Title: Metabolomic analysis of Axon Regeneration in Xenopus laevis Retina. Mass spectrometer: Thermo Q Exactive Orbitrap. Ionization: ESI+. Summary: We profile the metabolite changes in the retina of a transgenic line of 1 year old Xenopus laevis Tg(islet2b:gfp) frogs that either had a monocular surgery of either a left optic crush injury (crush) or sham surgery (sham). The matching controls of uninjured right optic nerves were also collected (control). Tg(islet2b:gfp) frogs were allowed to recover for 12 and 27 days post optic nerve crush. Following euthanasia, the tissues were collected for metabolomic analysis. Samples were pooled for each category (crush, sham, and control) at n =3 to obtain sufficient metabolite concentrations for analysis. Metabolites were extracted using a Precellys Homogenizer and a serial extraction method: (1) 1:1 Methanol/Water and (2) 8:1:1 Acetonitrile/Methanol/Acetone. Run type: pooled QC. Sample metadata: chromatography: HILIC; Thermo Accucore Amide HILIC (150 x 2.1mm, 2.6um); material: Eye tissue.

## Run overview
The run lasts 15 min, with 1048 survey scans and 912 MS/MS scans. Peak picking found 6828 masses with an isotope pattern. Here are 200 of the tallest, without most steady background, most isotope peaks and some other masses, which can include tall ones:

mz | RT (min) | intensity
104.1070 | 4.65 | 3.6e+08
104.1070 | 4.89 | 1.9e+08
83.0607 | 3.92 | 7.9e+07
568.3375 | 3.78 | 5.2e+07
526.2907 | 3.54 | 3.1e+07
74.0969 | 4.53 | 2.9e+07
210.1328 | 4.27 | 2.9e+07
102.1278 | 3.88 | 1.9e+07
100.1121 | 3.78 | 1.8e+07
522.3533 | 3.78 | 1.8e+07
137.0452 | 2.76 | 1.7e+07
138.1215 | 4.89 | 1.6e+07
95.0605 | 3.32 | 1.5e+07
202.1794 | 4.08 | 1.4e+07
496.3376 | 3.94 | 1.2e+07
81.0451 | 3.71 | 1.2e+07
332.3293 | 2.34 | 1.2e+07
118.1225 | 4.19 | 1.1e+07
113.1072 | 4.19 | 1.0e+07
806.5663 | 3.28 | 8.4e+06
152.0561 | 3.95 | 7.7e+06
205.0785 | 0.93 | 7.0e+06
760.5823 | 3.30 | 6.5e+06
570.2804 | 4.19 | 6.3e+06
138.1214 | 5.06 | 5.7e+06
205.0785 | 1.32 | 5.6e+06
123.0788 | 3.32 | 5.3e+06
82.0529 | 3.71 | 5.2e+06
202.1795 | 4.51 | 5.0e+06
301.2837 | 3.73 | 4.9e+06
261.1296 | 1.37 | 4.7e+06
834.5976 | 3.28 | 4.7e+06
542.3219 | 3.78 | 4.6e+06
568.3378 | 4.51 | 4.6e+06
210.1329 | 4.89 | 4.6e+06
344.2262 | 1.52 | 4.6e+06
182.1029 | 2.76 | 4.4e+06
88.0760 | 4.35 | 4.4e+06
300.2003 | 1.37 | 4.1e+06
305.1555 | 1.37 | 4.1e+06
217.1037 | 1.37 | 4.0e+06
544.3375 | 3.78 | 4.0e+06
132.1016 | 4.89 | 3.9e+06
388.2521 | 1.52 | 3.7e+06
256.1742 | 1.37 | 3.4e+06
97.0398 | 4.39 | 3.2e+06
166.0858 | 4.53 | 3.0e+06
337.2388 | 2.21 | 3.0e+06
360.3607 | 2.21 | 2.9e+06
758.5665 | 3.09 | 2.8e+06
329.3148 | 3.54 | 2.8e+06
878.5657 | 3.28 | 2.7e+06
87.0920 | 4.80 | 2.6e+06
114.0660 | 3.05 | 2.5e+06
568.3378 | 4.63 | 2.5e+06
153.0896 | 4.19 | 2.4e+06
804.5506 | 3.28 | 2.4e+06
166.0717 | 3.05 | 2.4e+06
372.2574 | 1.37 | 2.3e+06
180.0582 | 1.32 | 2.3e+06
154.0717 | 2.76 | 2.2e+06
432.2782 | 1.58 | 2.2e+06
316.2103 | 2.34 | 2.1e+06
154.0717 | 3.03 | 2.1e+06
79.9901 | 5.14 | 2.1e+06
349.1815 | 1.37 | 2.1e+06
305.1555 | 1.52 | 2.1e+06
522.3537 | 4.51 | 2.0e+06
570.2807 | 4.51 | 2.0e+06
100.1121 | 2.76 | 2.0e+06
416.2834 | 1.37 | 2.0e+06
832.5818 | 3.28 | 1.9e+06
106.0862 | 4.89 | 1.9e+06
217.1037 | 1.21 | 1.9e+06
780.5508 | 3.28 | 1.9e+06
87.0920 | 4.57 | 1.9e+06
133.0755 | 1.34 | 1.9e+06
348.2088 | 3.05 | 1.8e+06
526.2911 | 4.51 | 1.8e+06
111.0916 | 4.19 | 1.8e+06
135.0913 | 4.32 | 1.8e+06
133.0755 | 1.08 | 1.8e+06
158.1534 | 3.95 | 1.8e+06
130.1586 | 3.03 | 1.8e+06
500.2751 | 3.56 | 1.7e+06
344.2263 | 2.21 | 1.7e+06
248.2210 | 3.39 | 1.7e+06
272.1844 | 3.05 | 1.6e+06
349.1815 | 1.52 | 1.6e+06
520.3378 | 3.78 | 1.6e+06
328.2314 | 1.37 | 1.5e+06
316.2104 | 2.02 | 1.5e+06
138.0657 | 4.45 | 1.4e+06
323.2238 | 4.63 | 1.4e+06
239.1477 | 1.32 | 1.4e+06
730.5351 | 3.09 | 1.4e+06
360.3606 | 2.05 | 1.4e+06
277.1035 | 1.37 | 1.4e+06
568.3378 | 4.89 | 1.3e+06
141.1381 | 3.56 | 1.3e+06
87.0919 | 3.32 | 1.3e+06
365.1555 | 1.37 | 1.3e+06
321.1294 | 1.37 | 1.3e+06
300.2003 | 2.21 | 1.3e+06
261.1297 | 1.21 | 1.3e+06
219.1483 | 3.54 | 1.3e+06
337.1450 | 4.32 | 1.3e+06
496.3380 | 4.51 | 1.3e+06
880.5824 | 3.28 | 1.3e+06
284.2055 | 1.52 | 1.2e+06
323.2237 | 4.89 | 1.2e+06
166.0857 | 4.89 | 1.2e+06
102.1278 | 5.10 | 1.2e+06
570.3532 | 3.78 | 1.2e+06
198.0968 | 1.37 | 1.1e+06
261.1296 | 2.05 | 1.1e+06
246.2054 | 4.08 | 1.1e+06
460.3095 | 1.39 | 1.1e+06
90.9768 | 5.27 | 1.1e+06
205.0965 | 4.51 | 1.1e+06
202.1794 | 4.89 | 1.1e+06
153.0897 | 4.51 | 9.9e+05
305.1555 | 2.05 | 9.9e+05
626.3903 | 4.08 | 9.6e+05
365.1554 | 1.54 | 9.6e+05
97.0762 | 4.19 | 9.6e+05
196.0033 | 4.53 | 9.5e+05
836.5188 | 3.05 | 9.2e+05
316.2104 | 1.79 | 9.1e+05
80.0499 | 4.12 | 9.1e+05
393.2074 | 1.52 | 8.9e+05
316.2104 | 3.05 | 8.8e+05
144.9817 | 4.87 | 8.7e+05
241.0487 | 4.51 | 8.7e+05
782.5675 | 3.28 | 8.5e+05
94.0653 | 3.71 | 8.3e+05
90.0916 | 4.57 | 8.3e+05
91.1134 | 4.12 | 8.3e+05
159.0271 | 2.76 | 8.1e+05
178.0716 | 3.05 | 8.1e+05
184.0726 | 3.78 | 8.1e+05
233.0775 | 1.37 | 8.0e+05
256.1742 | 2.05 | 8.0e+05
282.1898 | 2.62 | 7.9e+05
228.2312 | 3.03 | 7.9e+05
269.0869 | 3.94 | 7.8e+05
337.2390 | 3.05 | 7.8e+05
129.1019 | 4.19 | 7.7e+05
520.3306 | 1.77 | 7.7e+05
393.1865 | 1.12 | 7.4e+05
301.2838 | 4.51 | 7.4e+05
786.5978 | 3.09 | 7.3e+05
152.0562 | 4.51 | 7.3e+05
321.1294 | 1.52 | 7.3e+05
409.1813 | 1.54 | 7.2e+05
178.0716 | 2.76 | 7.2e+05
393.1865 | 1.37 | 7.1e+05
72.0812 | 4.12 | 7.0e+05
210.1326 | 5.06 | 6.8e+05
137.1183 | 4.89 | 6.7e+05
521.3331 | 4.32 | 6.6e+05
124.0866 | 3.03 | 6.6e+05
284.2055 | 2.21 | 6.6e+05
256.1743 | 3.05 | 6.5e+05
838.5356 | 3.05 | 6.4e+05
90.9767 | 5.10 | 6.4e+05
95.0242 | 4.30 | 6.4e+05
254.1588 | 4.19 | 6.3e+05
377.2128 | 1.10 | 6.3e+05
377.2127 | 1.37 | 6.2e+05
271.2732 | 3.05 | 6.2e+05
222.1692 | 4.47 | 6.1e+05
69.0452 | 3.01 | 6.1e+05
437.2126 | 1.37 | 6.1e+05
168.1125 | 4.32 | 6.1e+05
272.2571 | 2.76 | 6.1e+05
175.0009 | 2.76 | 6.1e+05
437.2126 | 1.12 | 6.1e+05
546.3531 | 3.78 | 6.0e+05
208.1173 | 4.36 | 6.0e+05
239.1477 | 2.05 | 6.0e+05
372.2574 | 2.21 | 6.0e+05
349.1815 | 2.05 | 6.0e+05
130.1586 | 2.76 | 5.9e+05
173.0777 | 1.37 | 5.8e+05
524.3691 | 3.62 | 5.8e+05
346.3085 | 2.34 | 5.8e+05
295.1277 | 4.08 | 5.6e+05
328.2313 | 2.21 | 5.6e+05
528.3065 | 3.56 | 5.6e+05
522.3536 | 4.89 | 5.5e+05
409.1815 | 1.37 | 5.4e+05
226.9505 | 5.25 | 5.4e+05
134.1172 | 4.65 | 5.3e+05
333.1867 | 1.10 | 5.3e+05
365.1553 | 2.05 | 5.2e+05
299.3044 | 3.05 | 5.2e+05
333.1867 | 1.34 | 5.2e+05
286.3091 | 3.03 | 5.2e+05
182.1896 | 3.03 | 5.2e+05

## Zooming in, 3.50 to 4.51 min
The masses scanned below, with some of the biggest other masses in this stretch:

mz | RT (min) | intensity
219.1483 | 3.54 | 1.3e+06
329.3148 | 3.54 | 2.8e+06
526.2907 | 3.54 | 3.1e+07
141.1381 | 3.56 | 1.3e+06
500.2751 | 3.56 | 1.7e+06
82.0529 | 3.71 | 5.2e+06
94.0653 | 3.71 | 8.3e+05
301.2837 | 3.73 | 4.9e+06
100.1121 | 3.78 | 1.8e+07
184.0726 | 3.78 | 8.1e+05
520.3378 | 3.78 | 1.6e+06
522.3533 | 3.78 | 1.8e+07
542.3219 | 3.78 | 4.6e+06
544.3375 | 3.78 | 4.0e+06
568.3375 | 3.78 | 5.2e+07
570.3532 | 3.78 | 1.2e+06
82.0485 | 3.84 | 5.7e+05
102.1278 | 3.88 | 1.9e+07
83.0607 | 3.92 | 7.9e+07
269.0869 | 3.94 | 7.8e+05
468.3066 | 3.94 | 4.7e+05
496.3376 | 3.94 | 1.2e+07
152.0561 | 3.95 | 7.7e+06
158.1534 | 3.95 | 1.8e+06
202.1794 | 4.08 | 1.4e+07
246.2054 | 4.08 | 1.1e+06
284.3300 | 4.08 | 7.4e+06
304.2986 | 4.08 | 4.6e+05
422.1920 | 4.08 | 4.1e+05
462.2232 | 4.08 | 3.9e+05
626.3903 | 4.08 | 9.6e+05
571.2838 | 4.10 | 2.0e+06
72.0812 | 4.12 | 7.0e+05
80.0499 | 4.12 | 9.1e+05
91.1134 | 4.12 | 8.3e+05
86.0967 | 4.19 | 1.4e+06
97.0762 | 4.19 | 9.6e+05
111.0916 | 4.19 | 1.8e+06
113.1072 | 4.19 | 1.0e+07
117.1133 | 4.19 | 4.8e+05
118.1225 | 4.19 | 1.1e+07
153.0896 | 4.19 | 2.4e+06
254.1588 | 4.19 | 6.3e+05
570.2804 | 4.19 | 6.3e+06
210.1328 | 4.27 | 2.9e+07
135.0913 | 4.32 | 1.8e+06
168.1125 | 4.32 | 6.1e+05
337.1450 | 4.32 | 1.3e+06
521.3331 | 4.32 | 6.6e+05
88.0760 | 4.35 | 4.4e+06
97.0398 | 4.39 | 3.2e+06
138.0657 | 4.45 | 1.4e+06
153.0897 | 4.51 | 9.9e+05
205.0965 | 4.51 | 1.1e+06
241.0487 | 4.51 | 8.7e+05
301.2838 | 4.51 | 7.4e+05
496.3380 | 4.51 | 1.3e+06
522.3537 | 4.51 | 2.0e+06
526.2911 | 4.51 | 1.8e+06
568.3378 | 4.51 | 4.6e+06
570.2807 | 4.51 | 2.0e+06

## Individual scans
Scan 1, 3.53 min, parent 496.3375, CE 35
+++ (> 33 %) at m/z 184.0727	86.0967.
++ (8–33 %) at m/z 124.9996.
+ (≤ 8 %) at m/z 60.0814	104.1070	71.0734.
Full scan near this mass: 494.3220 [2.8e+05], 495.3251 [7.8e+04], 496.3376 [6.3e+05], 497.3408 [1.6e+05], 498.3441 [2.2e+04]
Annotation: lysophosphatidylcholine; LPC 16:0; C24H50NO7P; [M+H]+.
Annotated peaks:
184.0727: C5H15NO4P+
124.9996: C2H6O4P+
86.0967: C5H12N+
60.0814: C3H10N+

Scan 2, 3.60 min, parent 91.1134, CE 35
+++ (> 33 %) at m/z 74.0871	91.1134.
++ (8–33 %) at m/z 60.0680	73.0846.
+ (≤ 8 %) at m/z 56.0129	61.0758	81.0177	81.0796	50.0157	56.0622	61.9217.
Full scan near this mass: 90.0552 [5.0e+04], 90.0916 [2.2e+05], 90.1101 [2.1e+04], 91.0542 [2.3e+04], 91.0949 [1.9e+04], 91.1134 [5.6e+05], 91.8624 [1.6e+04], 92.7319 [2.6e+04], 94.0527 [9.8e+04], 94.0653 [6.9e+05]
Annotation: Mass differences fit NH3 to 74.0871.

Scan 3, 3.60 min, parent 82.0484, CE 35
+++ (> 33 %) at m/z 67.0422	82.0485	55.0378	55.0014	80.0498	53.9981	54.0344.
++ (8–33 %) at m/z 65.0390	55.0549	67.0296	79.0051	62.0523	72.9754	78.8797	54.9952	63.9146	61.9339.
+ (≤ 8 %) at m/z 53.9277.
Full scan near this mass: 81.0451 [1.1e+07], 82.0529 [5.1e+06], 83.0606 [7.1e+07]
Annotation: Mass differences fit HCN to 55.0378. The spectrum may be mixed.

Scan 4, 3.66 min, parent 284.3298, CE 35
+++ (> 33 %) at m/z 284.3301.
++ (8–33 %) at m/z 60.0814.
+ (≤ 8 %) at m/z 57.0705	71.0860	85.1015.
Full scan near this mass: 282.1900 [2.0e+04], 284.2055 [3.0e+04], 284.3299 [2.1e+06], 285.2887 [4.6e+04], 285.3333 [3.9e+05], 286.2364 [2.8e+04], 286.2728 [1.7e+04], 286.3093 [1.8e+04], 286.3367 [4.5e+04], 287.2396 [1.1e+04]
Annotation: Likely formula C19H42N ([M]+, ion C19H42N+). Class: Organonitrogen compounds.
Annotated peaks:
284.3301: C19H42N+ precursor
85.1015: C6H13+
71.0860: C5H11+
60.0814: C3H10N+
57.0705: C4H9+
Chance of each structure for C19H42N [M]+:
cetrimonium, CCCCCCCCCCCCCCCC[N+](C)(C)C, p=0.14
something else, p=0.86

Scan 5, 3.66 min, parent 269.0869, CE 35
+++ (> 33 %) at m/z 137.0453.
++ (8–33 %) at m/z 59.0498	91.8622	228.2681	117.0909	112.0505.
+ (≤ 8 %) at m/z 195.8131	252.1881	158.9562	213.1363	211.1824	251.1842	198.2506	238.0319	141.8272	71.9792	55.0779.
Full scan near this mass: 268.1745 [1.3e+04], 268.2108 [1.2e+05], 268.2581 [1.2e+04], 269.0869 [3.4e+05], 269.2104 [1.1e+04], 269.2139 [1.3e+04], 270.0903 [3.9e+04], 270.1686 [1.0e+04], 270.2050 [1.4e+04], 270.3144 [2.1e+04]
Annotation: Best ion formula, uncertain: C10H13N4O5+. The call may need more than this one scan.
Annotated peaks:
137.0453: C5H5N4O+
112.0505: C4H6N3O+
59.0498: C3H7O+
Chance of each structure for C10H12N4O5 [M+H]+:
Inosine, O=c1nc[nH]c2c1ncn2C1OC(CO)C(O)C1O, p=0.39
Allopurinol riboside, OCC1OC(n2ncc3c(O)ncnc32)C(O)C1O, p=0.09
something else, p=0.52

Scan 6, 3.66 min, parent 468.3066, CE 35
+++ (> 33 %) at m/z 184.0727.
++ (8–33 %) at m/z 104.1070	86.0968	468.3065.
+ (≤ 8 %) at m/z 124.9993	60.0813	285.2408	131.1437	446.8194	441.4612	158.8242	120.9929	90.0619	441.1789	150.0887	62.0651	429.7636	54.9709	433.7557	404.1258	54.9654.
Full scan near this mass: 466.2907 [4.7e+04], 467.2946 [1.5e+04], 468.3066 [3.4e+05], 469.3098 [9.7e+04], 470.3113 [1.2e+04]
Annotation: Fragments are those of a lysophosphatidylcholine. Mass fits LPC 14:0, C22H46NO7P, as [M+H]+. Branching and the place of the chain on the backbone are not determined.
Annotated peaks:
468.3065: C22H47NO7P+ precursor
184.0727: C5H15NO4P+
124.9993: C2H6O4P+
104.1070: C5H14NO+
86.0968: C5H12N+

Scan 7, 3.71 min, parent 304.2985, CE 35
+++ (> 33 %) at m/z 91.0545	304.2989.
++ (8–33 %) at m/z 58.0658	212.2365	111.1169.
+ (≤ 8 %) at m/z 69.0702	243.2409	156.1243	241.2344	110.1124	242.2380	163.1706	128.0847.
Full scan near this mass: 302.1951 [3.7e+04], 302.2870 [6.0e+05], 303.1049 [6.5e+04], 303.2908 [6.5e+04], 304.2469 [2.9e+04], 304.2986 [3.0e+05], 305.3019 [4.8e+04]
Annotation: Benzododecinium, CCCCCCCCCCCC[N+](C)(C)Cc1ccccc1 or a close isomer (C21H38N, [M]+). Class: Benzene and substituted derivatives.
Annotated peaks:
304.2989: C21H38N+ precursor
212.2365: C14H30N+ (C7H8 lost)
111.1169: C8H15+
91.0545: C7H7+
69.0702: C5H9+
58.0658: C3H8N+

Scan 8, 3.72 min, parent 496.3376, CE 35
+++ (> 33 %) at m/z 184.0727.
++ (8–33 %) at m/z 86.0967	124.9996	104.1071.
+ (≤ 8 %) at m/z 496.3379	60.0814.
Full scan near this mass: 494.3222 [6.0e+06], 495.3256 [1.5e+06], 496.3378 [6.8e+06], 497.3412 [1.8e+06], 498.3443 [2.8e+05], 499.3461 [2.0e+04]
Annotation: LPC 16:0, C24H50NO7P, [M+H]+; lysophosphatidylcholine by its class-specific fragments.
Annotated peaks:
496.3379: C24H51NO7P+ precursor
184.0727: C5H15NO4P+
124.9996: C2H6O4P+
104.1071: C5H14NO+
86.0967: C5H12N+
60.0814: C3H10N+

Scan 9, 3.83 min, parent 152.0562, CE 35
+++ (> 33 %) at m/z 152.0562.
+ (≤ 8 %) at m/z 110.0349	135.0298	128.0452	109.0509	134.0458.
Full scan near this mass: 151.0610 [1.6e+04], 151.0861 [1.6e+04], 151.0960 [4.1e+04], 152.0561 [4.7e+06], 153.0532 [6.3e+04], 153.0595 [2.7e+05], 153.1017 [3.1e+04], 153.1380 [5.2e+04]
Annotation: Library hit: guanine; C5H5N5O; [M+H]+; Nc1nc(=O)c2[nH]cnc2[nH]1. Class: Imidazopyrimidines.
Annotated peaks:
152.0562: C5H6N5O+ precursor
135.0298: C5H3N4O+ (NH3 lost)
134.0458: C5H4N5+ (H2O lost)
110.0349: C4H4N3O+ (CH2N2 lost)
109.0509: C4H5N4+ (HNCO lost)

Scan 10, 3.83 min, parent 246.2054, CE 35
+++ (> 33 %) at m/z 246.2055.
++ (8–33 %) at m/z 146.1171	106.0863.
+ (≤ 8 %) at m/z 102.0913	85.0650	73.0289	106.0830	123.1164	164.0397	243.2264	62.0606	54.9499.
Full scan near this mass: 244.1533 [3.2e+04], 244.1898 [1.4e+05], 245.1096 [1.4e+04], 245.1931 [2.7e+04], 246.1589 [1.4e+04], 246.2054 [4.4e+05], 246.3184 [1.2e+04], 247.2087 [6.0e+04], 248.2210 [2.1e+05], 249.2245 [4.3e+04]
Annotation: Ion formula C13H28NO3+; adduct and structure open.
Annotated peaks:
246.2055: C13H28NO3+ precursor
146.1171: C7H16NO2+
123.1164: C9H15+
106.0863: C4H12NO2+
102.0913: C5H12NO+
85.0650: C5H9O+
73.0289: C3H5O2+
62.0606: C2H8NO+
Chance of each structure:
CC1(C)CC(O)CC(C)(C)N1CCOCCO as [M+H]+ (in silico), p=0.15
CC(C)(O)CON1C(C)(C)CC(O)CC1(C)C as [M+H]+, p=0.11
CC1(C)CC(O)CC(C)(C)[N+]1(CCO)CCO as [M]+, p=0.07
something else, p=0.67

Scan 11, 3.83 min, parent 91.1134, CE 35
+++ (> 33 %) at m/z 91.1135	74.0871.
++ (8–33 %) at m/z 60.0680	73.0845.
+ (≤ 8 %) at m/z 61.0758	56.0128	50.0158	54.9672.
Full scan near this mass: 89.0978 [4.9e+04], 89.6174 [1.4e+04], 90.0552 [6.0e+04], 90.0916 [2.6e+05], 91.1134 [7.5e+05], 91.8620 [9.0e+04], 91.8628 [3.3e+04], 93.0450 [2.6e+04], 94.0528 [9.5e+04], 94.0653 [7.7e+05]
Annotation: Mass differences fit NH3 to 74.0871.

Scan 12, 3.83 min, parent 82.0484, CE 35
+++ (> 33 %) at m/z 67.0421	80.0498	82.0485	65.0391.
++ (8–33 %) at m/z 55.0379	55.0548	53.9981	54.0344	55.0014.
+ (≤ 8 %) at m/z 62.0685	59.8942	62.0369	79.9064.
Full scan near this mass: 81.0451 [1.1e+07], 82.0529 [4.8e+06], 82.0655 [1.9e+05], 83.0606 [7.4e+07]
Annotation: Mass differences fit HCN to 55.0379. The spectrum may be mixed.

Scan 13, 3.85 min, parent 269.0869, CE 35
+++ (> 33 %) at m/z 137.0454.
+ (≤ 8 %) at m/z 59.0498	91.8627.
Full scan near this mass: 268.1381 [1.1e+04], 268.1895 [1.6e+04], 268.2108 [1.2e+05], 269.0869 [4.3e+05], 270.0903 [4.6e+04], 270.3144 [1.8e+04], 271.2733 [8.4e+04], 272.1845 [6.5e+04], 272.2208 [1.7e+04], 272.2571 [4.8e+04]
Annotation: Tentatively Inosine, O=c1nc[nH]c2c1ncn2C1OC(CO)C(O)C1O (C10H12N4O5, [M+H]+). Class: Purine nucleosides.
Annotated peaks:
137.0454: C5H5N4O+
Chance of each structure for C10H12N4O5 [M+H]+:
Inosine, O=c1nc[nH]c2c1ncn2C1OC(CO)C(O)C1O, p=0.62
Allopurinol riboside, OCC1OC(n2ncc3c(O)ncnc32)C(O)C1O, p=0.14
something else, p=0.24

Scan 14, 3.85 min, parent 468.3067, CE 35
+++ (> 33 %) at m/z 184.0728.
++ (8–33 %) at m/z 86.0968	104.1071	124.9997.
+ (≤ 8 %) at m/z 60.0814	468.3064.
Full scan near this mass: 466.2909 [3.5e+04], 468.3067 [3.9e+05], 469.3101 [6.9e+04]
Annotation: Lipid: LPC 14:0 (C22H46NO7P, [M+H]+). Branching and the place of the chain on the backbone are not determined.
Annotated peaks:
468.3064: C22H47NO7P+ precursor
184.0728: C5H15NO4P+
124.9997: C2H6O4P+
104.1071: C5H14NO+
86.0968: C5H12N+
60.0814: C3H10N+

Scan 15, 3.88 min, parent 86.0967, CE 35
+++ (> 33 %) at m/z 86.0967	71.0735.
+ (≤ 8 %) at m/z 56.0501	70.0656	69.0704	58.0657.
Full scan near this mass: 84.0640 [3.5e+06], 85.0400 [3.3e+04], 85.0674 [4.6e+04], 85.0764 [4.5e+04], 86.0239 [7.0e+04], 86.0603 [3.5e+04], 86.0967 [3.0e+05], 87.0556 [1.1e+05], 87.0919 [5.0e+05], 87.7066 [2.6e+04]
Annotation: Best ion formula, uncertain: C5H12N+.
Annotated peaks:
86.0967: C5H12N+ precursor
56.0501: C3H6N+ (C2H6 lost)
Chance of each structure:
n,n,n-trimethylethenaminium, C=C[N+](C)(C)C as [M]+, p=0.17
diethyl(methanidylidene)azanium, [CH-]=[N+](CC)CC as [M+H]+, p=0.07
N-ethenyl-N-methylethanamine, C=CN(C)CC as [M+H]+, p=0.03
something else, p=0.73

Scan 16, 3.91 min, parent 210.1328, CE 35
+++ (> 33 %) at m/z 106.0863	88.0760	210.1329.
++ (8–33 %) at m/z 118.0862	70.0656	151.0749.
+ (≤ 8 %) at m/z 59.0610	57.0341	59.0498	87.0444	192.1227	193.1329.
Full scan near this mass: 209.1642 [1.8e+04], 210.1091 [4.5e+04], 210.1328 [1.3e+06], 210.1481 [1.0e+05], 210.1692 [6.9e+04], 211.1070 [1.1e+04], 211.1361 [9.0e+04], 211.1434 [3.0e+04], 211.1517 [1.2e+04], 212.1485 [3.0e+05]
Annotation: [M+H]+ of C8H19NO5, probably bis-tris, OCCN(CCO)C(CO)(CO)CO. Class: Organonitrogen compounds.
Annotated peaks:
210.1329: C8H20NO5+ precursor
118.0862: C5H12NO2+ (C3H8O3 lost)
106.0863: C4H12NO2+ (piece *N(CCO)CCO)
88.0760: C4H10NO+
70.0656: C4H8N+
59.0498: C3H7O+
57.0341: C3H5O+
Chance of each structure for C8H19NO5 [M+H]+:
bis-tris, OCCN(CCO)C(CO)(CO)CO, p=0.86
something else, p=0.14

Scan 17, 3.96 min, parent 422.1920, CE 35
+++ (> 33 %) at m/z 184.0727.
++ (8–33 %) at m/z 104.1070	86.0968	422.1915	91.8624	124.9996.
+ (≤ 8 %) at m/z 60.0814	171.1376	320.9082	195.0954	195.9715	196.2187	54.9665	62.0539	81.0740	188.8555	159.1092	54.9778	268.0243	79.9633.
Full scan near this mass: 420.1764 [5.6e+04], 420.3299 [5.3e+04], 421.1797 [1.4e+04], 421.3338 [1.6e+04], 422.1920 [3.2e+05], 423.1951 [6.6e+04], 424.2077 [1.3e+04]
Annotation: Fragments with one fitting formula: 104.1070 C5H14NO+, 86.0968 C5H12N+. Commonly read as 104.1070 (choline), though other structures fit. Ranked ion formulas (unconfirmed): C18H33NO8P+ 0.49.

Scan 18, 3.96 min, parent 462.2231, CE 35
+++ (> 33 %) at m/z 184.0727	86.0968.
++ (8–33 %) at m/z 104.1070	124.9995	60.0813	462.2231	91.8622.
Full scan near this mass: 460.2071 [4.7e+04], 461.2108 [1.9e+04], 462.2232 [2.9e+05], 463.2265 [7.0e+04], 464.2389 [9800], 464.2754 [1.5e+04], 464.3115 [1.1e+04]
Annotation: Ranked ion formulas (unconfirmed): C21H37NO8P+ 0.69; C26H33NNaO5+ 0.13. Top candidate: [M+H]+ of C21H36NO8P. If C21H37NO8P+: peaks explained: 184.0727 C5H15NO4P+, 124.9995 C2H6O4P+, 104.1070 C5H14NO+, 86.0968 C5H12N+, 60.0813 C3H10N+.

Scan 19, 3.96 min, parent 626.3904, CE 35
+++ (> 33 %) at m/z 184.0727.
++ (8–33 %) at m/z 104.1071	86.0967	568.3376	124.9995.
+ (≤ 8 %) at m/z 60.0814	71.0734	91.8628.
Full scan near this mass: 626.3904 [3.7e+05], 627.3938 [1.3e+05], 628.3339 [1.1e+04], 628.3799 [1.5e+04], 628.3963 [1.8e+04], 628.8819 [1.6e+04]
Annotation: Fragments with one fitting formula: 104.1071 C5H14NO+, 86.0967 C5H12N+. Commonly read as 104.1071 (choline), though other structures fit.

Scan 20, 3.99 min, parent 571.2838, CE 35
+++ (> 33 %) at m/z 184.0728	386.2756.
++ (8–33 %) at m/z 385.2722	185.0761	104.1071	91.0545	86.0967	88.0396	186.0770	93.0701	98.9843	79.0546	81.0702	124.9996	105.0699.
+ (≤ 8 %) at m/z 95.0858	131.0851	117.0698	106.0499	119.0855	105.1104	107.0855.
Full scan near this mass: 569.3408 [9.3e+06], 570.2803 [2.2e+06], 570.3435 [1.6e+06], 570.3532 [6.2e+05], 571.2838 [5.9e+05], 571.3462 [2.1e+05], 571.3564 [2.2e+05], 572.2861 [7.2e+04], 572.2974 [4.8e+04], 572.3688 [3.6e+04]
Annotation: A weak lead: LPS 22:6, C28H44NO9P, [M+H]+. The selected precursor is its M+1 isotope peak.

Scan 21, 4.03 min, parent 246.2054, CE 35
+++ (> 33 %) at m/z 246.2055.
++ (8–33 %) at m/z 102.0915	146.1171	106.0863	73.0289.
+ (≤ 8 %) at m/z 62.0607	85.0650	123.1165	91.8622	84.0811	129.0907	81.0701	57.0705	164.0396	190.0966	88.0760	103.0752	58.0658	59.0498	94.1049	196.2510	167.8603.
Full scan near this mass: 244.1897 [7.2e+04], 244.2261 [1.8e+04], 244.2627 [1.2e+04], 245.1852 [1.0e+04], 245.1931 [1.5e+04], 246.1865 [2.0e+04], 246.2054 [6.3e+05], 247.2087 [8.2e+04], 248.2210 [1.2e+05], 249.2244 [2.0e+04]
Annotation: Likely formula C13H27NO3 ([M+H]+, ion C13H28NO3+).
Annotated peaks:
246.2055: C13H28NO3+ precursor
146.1171: C7H16NO2+
129.0907: C7H13O2+
123.1165: C9H15+
106.0863: C4H12NO2+
102.0915: C5H12NO+
85.0650: C5H9O+
84.0811: C5H10N+
81.0701: C6H9+
73.0289: C3H5O2+
62.0607: C2H8NO+
57.0705: C4H9+
Chance of each structure for C13H27NO3 [M+H]+:
CC1(C)CC(O)CC(C)(C)N1CCOCCO (in silico), p=0.18
CC1(C)CC(OCCO)CC(C)(C)N1CCO, p=0.05
CC(C)(O)CON1C(C)(C)CC(O)CC1(C)C, p=0.03
something else, p=0.74

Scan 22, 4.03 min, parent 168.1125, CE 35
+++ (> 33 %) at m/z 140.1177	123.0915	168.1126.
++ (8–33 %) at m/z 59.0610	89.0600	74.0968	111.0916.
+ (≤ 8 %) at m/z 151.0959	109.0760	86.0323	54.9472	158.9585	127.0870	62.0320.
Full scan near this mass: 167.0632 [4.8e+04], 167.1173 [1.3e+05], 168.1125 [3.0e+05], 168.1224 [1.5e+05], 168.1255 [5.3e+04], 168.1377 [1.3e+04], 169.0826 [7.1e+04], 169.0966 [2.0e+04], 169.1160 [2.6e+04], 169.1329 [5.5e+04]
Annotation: Ion formula C8H14N3O+; adduct and structure open.
Annotated peaks:
168.1126: C8H14N3O+ precursor
140.1177: C7H14N3+ (CO lost)
123.0915: C7H11N2+ (CH3NO lost)
111.0916: C6H11N2+ (C2H3NO lost)
109.0760: C6H9N2+ (C2H5NO lost)
74.0968: C4H12N+ (C4H2N2O lost)
59.0610: C2H7N2+

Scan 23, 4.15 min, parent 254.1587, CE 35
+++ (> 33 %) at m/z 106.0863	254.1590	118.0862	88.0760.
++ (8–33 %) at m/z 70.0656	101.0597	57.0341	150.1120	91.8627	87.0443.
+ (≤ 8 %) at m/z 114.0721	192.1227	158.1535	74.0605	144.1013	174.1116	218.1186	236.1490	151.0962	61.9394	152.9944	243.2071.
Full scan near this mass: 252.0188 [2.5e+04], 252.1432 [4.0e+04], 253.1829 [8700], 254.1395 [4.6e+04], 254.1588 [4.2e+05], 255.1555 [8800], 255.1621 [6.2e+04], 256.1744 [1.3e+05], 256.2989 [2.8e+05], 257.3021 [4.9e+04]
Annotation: Ion formula C10H24NO6+; adduct and structure open.
Annotated peaks:
254.1590: C10H24NO6+ precursor
192.1227: C8H18NO4+ (C2H6O2 lost)
158.1535: C9H20NO+ (CH4O5 lost)
150.1120: C6H16NO3+
118.0862: C5H12NO2+
106.0863: C4H12NO2+
101.0597: C5H9O2+
88.0760: C4H10NO+
87.0443: C4H7O2+
70.0656: C4H8N+
57.0341: C3H5O+

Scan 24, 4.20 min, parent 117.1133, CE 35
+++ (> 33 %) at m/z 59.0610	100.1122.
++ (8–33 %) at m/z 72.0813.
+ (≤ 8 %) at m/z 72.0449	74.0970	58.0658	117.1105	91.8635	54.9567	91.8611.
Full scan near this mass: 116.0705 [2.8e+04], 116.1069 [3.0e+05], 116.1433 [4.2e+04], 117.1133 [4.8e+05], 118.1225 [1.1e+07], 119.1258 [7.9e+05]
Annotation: Ion formula C4H13N4+; adduct and structure open. Class: Organonitrogen compounds.
Annotated peaks:
59.0610: C2H7N2+ (C2H6N2 lost)

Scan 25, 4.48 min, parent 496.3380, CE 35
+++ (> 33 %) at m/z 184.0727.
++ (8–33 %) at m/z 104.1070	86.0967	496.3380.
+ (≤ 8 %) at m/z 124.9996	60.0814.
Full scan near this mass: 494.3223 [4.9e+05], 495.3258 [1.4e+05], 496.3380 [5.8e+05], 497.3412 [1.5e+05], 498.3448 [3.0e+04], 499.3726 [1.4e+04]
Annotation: [M+H]+ of LPC 16:0, C24H50NO7P (rule-based lipid annotation). The spectrum gives chain length, not branching or attachment site.
Annotated peaks:
496.3380: C24H51NO7P+ precursor
184.0727: C5H15NO4P+
124.9996: C2H6O4P+
104.1070: C5H14NO+
86.0967: C5H12N+
60.0814: C3H10N+

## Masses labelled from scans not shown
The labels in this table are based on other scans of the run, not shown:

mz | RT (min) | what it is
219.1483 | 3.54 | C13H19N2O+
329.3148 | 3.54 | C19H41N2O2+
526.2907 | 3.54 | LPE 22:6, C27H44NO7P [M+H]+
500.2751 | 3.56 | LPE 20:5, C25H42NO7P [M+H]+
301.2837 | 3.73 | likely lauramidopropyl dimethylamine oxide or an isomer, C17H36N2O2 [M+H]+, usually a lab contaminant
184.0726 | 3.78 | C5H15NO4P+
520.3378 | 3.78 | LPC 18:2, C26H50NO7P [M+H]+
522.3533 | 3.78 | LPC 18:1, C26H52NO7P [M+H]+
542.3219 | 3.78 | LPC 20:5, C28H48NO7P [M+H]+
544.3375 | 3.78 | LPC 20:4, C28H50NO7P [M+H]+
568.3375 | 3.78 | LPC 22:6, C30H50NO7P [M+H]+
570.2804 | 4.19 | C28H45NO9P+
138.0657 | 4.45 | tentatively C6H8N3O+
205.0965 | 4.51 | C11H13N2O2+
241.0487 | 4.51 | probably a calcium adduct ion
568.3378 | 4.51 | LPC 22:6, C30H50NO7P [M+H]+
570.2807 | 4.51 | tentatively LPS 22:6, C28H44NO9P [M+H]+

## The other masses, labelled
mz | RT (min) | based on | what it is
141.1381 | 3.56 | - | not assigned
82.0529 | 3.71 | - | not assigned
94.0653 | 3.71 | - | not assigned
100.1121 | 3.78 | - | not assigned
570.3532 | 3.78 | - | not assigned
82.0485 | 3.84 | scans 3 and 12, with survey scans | probably an isotope peak of 80.0499
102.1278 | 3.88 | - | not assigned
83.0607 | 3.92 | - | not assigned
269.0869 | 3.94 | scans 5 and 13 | tentatively Inosine, C10H12N4O5 [M+H]+
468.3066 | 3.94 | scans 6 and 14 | LPC 14:0, C22H46NO7P [M+H]+
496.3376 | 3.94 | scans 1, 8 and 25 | LPC 16:0, C24H50NO7P [M+H]+
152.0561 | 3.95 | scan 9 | putatively guanine, C5H5N5O [M+H]+
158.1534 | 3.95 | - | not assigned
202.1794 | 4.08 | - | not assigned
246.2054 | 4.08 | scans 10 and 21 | probably C13H27NO3 [M+H]+
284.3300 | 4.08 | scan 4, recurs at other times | probably C19H42N [M]+ (perhaps background, or a peak's tail)
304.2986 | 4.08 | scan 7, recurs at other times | Benzododecinium or an isomer, C21H38N [M]+, usually a lab contaminant (perhaps background, or a peak's tail)
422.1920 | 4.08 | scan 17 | not assigned
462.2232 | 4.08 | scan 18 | not assigned
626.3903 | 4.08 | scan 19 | not assigned
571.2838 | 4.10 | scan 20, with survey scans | probably an isotope peak of 570.2804
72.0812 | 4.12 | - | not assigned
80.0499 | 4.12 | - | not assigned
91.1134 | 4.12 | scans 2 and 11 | not assigned
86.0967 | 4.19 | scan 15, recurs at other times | tentatively C5H12N+ (perhaps background, or a peak's tail)
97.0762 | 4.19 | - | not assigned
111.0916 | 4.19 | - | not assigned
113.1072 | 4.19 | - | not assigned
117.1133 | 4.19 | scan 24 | C4H13N4+
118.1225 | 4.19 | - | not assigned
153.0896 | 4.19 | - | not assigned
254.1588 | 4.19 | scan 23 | C10H24NO6+
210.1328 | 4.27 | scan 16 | likely bis-tris, C8H19NO5 [M+H]+, usually a lab contaminant
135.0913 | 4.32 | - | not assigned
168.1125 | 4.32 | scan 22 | C8H14N3O+
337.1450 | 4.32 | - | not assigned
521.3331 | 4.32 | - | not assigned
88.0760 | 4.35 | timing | probably an in-source fragment of the molecule that gives 210.1328 (likely bis-tris), usually a lab contaminant
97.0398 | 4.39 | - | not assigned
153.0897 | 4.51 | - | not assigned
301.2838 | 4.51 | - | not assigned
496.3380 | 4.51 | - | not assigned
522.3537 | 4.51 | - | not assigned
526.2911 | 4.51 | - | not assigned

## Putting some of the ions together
- At 4.27 min, 2 masses probably come from one molecule, likely bis-tris (C8H19NO5), usually a lab contaminant: 210.1328 [M+H]+ and 88.0760 fragment.